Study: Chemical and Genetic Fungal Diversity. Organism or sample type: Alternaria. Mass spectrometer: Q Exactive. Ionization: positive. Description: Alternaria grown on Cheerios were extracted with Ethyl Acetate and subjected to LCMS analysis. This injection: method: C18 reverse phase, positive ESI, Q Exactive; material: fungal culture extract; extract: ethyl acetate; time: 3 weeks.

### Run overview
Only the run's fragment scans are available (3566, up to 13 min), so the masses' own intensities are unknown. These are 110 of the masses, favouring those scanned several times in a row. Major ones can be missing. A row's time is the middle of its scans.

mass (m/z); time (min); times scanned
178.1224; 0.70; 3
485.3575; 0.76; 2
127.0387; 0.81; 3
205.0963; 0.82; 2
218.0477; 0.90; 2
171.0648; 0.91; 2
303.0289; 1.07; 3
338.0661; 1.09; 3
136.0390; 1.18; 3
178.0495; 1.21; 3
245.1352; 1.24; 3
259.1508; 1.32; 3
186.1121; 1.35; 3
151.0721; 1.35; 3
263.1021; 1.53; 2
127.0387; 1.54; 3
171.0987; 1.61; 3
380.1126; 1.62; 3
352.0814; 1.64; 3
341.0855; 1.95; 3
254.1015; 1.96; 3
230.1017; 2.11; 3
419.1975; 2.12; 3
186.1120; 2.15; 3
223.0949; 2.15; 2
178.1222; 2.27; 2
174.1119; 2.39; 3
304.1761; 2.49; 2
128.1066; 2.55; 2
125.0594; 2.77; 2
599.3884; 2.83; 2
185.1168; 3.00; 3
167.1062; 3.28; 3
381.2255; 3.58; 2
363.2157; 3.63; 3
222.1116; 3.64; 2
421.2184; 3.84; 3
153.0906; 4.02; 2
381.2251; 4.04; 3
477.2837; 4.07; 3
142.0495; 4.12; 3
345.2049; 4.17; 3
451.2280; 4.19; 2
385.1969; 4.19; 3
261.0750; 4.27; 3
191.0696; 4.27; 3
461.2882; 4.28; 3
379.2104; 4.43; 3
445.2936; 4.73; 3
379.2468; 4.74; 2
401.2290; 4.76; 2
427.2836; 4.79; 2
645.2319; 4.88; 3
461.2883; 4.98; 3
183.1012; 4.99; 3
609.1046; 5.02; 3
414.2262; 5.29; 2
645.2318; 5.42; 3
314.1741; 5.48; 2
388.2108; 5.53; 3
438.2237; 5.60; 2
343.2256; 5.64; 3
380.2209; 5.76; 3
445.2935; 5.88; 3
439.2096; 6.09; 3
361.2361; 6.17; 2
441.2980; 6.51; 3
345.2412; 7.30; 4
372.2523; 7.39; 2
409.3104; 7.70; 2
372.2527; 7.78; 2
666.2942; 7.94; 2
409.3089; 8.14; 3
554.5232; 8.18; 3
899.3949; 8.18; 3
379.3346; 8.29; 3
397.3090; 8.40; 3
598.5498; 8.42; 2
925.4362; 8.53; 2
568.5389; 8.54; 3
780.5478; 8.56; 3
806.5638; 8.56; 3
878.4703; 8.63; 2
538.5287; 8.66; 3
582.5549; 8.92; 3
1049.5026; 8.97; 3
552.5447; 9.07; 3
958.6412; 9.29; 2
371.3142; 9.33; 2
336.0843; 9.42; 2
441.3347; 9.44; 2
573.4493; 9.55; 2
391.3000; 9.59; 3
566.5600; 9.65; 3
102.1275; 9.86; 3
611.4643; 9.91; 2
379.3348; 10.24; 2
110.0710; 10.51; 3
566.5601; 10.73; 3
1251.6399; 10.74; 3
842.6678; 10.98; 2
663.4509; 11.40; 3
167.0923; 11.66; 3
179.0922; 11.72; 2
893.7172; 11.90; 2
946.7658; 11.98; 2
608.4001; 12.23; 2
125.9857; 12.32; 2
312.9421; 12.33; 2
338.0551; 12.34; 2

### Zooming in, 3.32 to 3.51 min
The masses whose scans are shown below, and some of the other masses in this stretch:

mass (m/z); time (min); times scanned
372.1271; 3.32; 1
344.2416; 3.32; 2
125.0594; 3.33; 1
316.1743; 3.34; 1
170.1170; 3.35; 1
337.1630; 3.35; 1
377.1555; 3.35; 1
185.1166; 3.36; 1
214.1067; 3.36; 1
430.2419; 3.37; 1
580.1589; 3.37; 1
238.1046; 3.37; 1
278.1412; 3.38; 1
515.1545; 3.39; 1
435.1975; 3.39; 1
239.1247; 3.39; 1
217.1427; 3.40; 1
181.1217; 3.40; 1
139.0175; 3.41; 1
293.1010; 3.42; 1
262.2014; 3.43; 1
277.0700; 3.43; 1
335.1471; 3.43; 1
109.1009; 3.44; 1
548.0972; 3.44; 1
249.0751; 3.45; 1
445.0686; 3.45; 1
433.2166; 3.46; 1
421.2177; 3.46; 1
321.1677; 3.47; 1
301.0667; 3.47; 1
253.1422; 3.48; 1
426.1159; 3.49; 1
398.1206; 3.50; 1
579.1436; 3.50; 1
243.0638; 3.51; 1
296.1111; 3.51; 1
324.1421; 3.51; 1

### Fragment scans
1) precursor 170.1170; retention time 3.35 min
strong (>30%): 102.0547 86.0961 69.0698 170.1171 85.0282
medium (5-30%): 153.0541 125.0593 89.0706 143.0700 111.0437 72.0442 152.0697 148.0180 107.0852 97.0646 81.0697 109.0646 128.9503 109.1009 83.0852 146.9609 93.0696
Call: The ion is C9H16NO2+. Estimated probability 0.99.
Annotated peaks:
- m/z 170.1171 precursor
- m/z 125.0593 C7H9O2+ loss of C2H7N
- m/z 111.0437 C6H7O2+ loss of C3H9N
- m/z 109.1009 C8H13+ loss of CH3NO2
- m/z 109.0646 C7H9O+ loss of C2H7NO
- m/z 107.0852 C8H11+ loss of CH5NO2
- m/z 102.0547 C4H8NO2+ loss of C5H8
- m/z 97.0646 C6H9O+ loss of C3H7NO
- m/z 93.0696 C7H9+ loss of C2H7NO2
- m/z 86.0961 C5H12N+ loss of C4H4O2
- m/z 85.0282 C4H5O2+ loss of C5H11N
- m/z 83.0852 C6H11+ loss of C3H5NO2
- m/z 81.0697 C6H9+ loss of C3H7NO2
- m/z 72.0442 C3H6NO+ loss of C6H10O
- m/z 69.0698 C5H9+

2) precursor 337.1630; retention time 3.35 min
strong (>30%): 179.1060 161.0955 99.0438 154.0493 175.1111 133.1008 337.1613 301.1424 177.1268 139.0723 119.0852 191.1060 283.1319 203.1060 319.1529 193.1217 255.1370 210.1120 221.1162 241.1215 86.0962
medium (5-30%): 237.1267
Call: Losses from the precursor: 2 H2O to 301.1424, 3 H2O to 283.1319, C6H10O4 to 191.1060, C6H10O5 to 175.1111. Small ions: 133.1008 C10H13+, 119.0852 C9H11+, 99.0438 C5H7O2+, 86.0962 C5H12N+. Often a marker: 86.0962 (leucine or isoleucine immonium); isomers are possible.

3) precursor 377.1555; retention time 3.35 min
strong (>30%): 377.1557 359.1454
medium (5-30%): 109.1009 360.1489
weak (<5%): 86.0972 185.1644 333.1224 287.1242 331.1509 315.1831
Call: Likely formula C18H26O7 ([M+Na]+, ion C18H26NaO7+). Estimated probability 0.79.
Annotated peaks:
- m/z 377.1557 precursor
- m/z 359.1454 C18H24NaO6+ loss of H2O
- m/z 331.1509 C17H24NaO5+ loss of CH2O2
- m/z 287.1242 C15H20NaO4+ loss of C3H6O3
- m/z 109.1009 C8H13+

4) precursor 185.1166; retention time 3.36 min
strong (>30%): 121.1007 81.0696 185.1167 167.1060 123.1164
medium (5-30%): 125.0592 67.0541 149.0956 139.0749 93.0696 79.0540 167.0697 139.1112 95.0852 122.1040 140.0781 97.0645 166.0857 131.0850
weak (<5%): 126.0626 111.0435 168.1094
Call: The ion is C10H17O3+. Estimated probability 1.00.
Annotated peaks:
- m/z 185.1167 precursor
- m/z 167.1060 C10H15O2+ loss of H2O
- m/z 149.0956 C10H13O+ loss of 2 H2O
- m/z 139.1112 C9H15O+ loss of CH2O2
- m/z 139.0749 C8H11O2+ loss of C2H6O
- m/z 131.0850 C10H11+ loss of 3 H2O
- m/z 125.0592 C7H9O2+ loss of C3H8O
- m/z 123.1164 C9H15+ loss of CH2O3
- m/z 111.0435 C6H7O2+ loss of C4H10O
- m/z 97.0645 C6H9O+ loss of C4H8O2
- m/z 95.0852 C7H11+ loss of C3H6O3
- m/z 93.0696 C7H9+ loss of C3H8O3
- m/z 81.0696 C6H9+
- m/z 79.0540 C6H7+
- m/z 67.0541 C5H7+

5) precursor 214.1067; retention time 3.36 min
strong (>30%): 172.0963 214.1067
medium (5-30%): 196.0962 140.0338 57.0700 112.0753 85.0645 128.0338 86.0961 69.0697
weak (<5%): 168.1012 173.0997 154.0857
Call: Likely formula C10H15NO4 ([M+H]+, ion C10H16NO4+). Estimated probability 0.95.
Annotated peaks:
- m/z 214.1067 precursor
- m/z 196.0962 C10H14NO3+ loss of H2O
- m/z 172.0963 C8H14NO3+ loss of C2H2O
- m/z 168.1012 C9H14NO2+ loss of CH2O2
- m/z 154.0857 C8H12NO2+ loss of C2H4O2
- m/z 140.0338 C6H6NO3+ loss of C4H10O
- m/z 128.0338 C5H6NO3+ loss of C5H10O
- m/z 112.0753 C6H10NO+
- m/z 86.0961 C5H12N+
- m/z 85.0645 C5H9O+
- m/z 69.0697 C5H9+
- m/z 57.0700 C4H9+

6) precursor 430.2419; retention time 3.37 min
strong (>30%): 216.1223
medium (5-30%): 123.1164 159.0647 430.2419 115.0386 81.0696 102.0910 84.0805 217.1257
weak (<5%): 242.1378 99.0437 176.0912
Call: The ion is C21H36NO8+. Estimated probability 0.99. Class: Carboxylic acids and derivatives.
Annotated peaks:
- m/z 430.2419 precursor
- m/z 242.1378 C12H20NO4+
- m/z 216.1223 C10H18NO4+
- m/z 176.0912 C7H14NO4+
- m/z 159.0647 C7H11O4+
- m/z 123.1164 C9H15+
- m/z 115.0386 C5H7O3+
- m/z 102.0910 C5H12NO+
- m/z 99.0437 C5H7O2+
- m/z 84.0805 C5H10N+
- m/z 81.0696 C6H9+

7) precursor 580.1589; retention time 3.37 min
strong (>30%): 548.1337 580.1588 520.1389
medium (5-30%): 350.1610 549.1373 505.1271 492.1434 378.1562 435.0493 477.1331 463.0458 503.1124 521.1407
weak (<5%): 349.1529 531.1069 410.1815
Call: Losses from the precursor: CH4O to 548.1337, C2H4O2 to 520.1389.

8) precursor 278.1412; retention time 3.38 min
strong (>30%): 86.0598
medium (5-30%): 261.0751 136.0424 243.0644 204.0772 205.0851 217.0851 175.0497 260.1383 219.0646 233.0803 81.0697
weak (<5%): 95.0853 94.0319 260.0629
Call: Candidate ion formulas, none certain: C12H24NO4S+ 0.17. Small ions: 86.0598 C4H8NO+, 81.0697 C6H9+.

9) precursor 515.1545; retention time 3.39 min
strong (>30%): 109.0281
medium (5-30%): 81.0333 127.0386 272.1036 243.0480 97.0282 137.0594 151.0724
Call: Small ions: 127.0386 C6H7O3+, 109.0281 C6H5O2+, 97.0282 C5H5O2+, 81.0333 C5H5O+.

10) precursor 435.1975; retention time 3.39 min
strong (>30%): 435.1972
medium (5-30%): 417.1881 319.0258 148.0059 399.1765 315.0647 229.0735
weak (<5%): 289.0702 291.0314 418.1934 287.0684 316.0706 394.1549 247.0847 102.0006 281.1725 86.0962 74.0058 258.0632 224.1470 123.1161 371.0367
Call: Tentative composition C21H32NaO8+.

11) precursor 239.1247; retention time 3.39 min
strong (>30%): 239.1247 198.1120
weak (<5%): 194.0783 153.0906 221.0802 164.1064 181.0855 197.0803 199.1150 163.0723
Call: Tentative composition C11H20NaO4+. The call may need more than this one scan.

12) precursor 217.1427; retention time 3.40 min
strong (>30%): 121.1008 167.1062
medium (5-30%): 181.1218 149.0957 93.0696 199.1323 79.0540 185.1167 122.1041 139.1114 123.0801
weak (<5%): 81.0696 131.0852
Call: Likely formula C11H20O4 ([M+H]+, ion C11H21O4+). Estimated probability 0.97.
Annotated peaks:
- m/z 199.1323 C11H19O3+ loss of H2O
- m/z 185.1167 C10H17O3+ loss of CH4O
- m/z 181.1218 C11H17O2+ loss of 2 H2O
- m/z 167.1062 C10H15O2+
- m/z 149.0957 C10H13O+
- m/z 139.1114 C9H15O+ loss of C2H6O3
- m/z 131.0852 C10H11+
- m/z 123.0801 C8H11O+
- m/z 93.0696 C7H9+
- m/z 81.0696 C6H9+
- m/z 79.0540 C6H7+

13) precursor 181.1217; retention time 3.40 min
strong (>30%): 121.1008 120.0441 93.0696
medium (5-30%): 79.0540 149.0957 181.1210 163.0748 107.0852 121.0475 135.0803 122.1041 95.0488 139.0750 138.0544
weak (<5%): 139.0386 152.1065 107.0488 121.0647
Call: Appears at about the same time as scan 12, and together they fit one molecule, C11H20O4, as [M+H]+ there and [M+H-2H2O]+ here. That would make the ion C11H17O2+.
Annotated peaks:
- m/z 181.1210 precursor
- m/z 149.0957 C10H13O+ loss of CH4O
- m/z 139.0750 C8H11O2+ loss of C3H6
- m/z 135.0803 C9H11O+ loss of C2H6O
- m/z 121.0647 C8H9O+ loss of C3H8O
- m/z 107.0852 C8H11+ loss of C3H6O2
- m/z 107.0488 C7H7O+ loss of C4H10O
- m/z 95.0488 C6H7O+ loss of C5H10O
- m/z 93.0696 C7H9+ loss of C4H8O2
- m/z 79.0540 C6H7+

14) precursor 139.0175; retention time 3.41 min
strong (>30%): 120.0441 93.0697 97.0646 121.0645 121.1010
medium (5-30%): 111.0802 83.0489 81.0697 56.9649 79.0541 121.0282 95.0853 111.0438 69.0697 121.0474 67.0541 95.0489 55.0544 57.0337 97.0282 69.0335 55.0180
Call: Small ions: 57.0337 C3H5O+, 55.0544 C4H7+.

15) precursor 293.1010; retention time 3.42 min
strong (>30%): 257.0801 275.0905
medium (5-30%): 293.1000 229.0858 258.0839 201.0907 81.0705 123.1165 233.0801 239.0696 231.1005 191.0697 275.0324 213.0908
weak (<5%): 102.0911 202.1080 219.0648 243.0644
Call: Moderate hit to Altenuene, COc1cc(O)c2c(c1)C1=CC(O)C(O)CC1(C)OC2=O; C15H16O6 as [M+H]+. The formula is firmer than the structure. Class: Benzopyrans.
Annotated peaks:
- m/z 293.1000 precursor
- m/z 275.0905 C15H15O5+ loss of H2O
- m/z 257.0801 C15H13O4+ loss of 2 H2O
- m/z 239.0696 C15H11O3+ loss of 3 H2O
- m/z 231.1005 C14H15O3+ loss of CH2O3
- m/z 229.0858 C14H13O3+ loss of CH2O2 + H2O
- m/z 213.0908 C14H13O2+ loss of CH4O4
- m/z 201.0907 C13H13O2+ loss of C2H4O4

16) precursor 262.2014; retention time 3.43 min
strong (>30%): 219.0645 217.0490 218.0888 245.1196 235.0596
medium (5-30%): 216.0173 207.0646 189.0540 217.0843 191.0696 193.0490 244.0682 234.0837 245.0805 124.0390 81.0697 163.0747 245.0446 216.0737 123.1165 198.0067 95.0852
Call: Tentative composition C13H28NO4+. This scan alone may not settle the call. Much of the strong signal is not assigned to this ion.

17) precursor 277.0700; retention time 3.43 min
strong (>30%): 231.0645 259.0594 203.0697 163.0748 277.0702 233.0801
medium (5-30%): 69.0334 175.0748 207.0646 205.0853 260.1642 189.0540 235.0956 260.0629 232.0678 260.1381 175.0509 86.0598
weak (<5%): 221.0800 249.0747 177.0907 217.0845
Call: Likely formula C14H12O6 ([M+H]+, ion C14H13O6+). Estimated probability 0.84.
Annotated peaks:
- m/z 277.0702 precursor
- m/z 259.0594 C14H11O5+ loss of H2O
- m/z 249.0747 C13H13O5+ loss of CO
- m/z 233.0801 C13H13O4+ loss of CO2
- m/z 231.0645 C13H11O4+ loss of CH2O2
- m/z 221.0800 C12H13O4+ loss of C2O2
- m/z 207.0646 C11H11O4+ loss of C3H2O2
- m/z 205.0853 C12H13O3+ loss of C2O3
- m/z 203.0697 C12H11O3+ loss of C2H2O3
- m/z 189.0540 C11H9O3+ loss of C3H4O3
- m/z 177.0907 C11H13O2+ loss of C3O4
- m/z 175.0748 C11H11O2+
- m/z 163.0748 C10H11O2+
- m/z 69.0334 C4H5O+

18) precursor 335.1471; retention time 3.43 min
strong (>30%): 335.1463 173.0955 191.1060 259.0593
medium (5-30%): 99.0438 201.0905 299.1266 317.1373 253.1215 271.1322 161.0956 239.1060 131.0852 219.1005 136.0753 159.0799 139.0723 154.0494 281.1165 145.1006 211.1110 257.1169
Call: Tentative composition C18H23O6+. Estimated probability 0.59.
Annotated peaks:
- m/z 335.1463 precursor
- m/z 317.1373 C18H21O5+ loss of H2O
- m/z 299.1266 C18H19O4+ loss of 2 H2O
- m/z 281.1165 C18H17O3+ loss of 3 H2O
- m/z 271.1322 C17H19O3+ loss of CH2O2 + H2O
- m/z 257.1169 C16H17O3+ loss of C2H6O3
- m/z 253.1215 C17H17O2+
- m/z 239.1060 C16H15O2+
- m/z 219.1005 C13H15O3+
- m/z 211.1110 C15H15O+
- m/z 201.0905 C13H13O2+
- m/z 191.1060 C12H15O2+
- m/z 173.0955 C12H13O+
- m/z 161.0956 C11H13O+
- m/z 159.0799 C11H11O+
- m/z 145.1006 C11H13+
- m/z 131.0852 C10H11+
- m/z 99.0438 C5H7O2+

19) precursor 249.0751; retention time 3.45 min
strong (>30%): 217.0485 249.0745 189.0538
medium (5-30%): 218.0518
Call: Likely formula C13H12O5 ([M+H]+, ion C13H13O5+). Estimated probability 0.75.
Annotated peaks:
- m/z 249.0745 precursor
- m/z 217.0485 C12H9O4+ loss of CH4O
- m/z 189.0538 C11H9O3+ loss of C2H4O2

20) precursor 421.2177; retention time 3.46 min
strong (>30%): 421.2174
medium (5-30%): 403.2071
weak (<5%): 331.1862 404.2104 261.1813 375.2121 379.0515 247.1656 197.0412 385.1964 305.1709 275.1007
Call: Likely formula C21H34O7 ([M+Na]+, ion C21H34NaO7+). Estimated probability 0.95.
Annotated peaks:
- m/z 421.2174 precursor
- m/z 403.2071 C21H32NaO6+ loss of H2O
- m/z 375.2121 C20H32NaO5+ loss of CH2O2
- m/z 331.1862 C18H28NaO4+ loss of C3H6O3
- m/z 305.1709 C16H26NaO4+
- m/z 261.1813 C15H26NaO2+
- m/z 247.1656 C14H24NaO2+
- m/z 197.0412 C7H10NaO5+

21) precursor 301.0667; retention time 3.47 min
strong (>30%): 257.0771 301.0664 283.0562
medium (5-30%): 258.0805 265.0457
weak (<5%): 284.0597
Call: Likely formula C14H14O6 ([M+Na]+, ion C14H14NaO6+). Estimated probability 0.97.
Chance of each structure for C14H14O6 [M+Na]+:
- Alternarienonic acid, COc1cc(O)c(C(=O)O)c(C2=C(C)CC(O)C2=O)c1 (12%)
- COc1cc(O)c2c(c1)C(C(=O)O)=C(C)CC(O)C2=O (3%)
- none of these (85%)
Annotated peaks:
- m/z 301.0664 precursor
- m/z 283.0562 C14H12NaO5+ loss of H2O
- m/z 257.0771 C13H14NaO4+ loss of CO2

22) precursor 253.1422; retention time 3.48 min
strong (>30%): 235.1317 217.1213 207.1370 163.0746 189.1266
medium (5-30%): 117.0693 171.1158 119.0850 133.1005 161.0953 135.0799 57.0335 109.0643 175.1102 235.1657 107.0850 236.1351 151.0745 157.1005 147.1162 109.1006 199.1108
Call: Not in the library, but it fragments like 9a-hydroxy-3,4a,5-trimethyl-5,6,7,8,8a,9-hexahydro-4H-benzo[f][1]benzofuran-2-one (CC1=C2CC3(C)C(C)CCCC3CC2(O)OC1=O) offset by +1.9793 = +O -CH2. Likely C14H20O4, observed as [M+H]+. The link is tentative.
Annotated peaks:
- m/z 235.1317 C14H19O3+ loss of H2O
- m/z 217.1213 C14H17O2+ loss of 2 H2O
- m/z 207.1370 C13H19O2+ loss of CH2O2
- m/z 199.1108 C14H15O+ loss of 3 H2O
- m/z 189.1266 C13H17O+ loss of CH2O2 + H2O
- m/z 163.0746 C10H11O2+ loss of C4H10O2
- m/z 161.0953 C11H13O+ loss of C3H8O3
- m/z 157.1005 C12H13+
- m/z 151.0745 C9H11O2+
- m/z 147.1162 C11H15+
- m/z 135.0799 C9H11O+
- m/z 133.1005 C10H13+
- m/z 119.0850 C9H11+
- m/z 117.0693 C9H9+
- m/z 109.1006 C8H13+
- m/z 109.0643 C7H9O+
- m/z 107.0850 C8H11+

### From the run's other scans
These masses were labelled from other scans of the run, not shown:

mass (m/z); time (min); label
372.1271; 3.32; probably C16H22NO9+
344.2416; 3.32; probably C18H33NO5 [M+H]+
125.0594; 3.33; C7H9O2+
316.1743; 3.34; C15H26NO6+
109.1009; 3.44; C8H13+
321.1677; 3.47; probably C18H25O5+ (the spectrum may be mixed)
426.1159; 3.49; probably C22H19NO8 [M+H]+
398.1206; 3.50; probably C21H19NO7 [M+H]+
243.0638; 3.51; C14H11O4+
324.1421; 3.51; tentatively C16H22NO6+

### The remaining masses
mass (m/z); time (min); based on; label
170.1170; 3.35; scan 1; C9H16NO2+
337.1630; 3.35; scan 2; unknown
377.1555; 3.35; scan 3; probably C18H26O7 [M+Na]+
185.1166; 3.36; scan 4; C10H17O3+
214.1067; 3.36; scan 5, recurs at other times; probably C10H15NO4 [M+H]+ (perhaps background, or a peak's tail)
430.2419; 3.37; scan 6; C21H36NO8+
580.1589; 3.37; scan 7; unknown
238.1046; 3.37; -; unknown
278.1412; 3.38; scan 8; unknown
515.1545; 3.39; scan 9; unknown
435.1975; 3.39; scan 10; tentatively C21H32NaO8+
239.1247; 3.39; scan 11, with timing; probably [M+Na]+ of the molecule that gives 217.1427 (C11H20O4)
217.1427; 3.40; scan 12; probably C11H20O4 [M+H]+
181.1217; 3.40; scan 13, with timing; probably [M+H-2H2O]+ of the molecule that gives 217.1427 (C11H20O4)
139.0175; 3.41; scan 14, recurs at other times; unknown (perhaps background, or a peak's tail)
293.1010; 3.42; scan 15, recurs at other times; tentatively Altenuene or an isomer, C15H16O6 [M+H]+ (perhaps background, or a peak's tail)
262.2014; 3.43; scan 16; tentatively C13H28NO4+ (the spectrum may be mixed)
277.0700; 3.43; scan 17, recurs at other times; probably C14H12O6 [M+H]+ (perhaps background, or a peak's tail)
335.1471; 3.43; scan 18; tentatively C18H23O6+
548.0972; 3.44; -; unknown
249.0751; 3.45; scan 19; probably C13H12O5 [M+H]+
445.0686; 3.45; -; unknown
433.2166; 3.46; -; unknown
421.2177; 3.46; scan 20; probably C21H34O7 [M+Na]+
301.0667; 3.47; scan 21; probably C14H14O6 [M+Na]+
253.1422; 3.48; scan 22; probably C14H20O4 [M+H]+
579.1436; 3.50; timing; probably [2M+Na]+ of the molecule that gives 301.0667 (C14H14O6)
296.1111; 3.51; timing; probably [M+NH4]+ of the molecule that gives 301.0667 (C14H14O6)

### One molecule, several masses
- At 3.40 min, 3 masses probably come from one molecule, C11H20O4: 217.1427 [M+H]+, 239.1247 [M+Na]+ and 181.1217 [M+H-2H2O]+.
- At 3.47 min, 3 masses probably come from one molecule, C14H14O6: 301.0667 [M+Na]+, 296.1111 [M+NH4]+ and 579.1436 [2M+Na]+.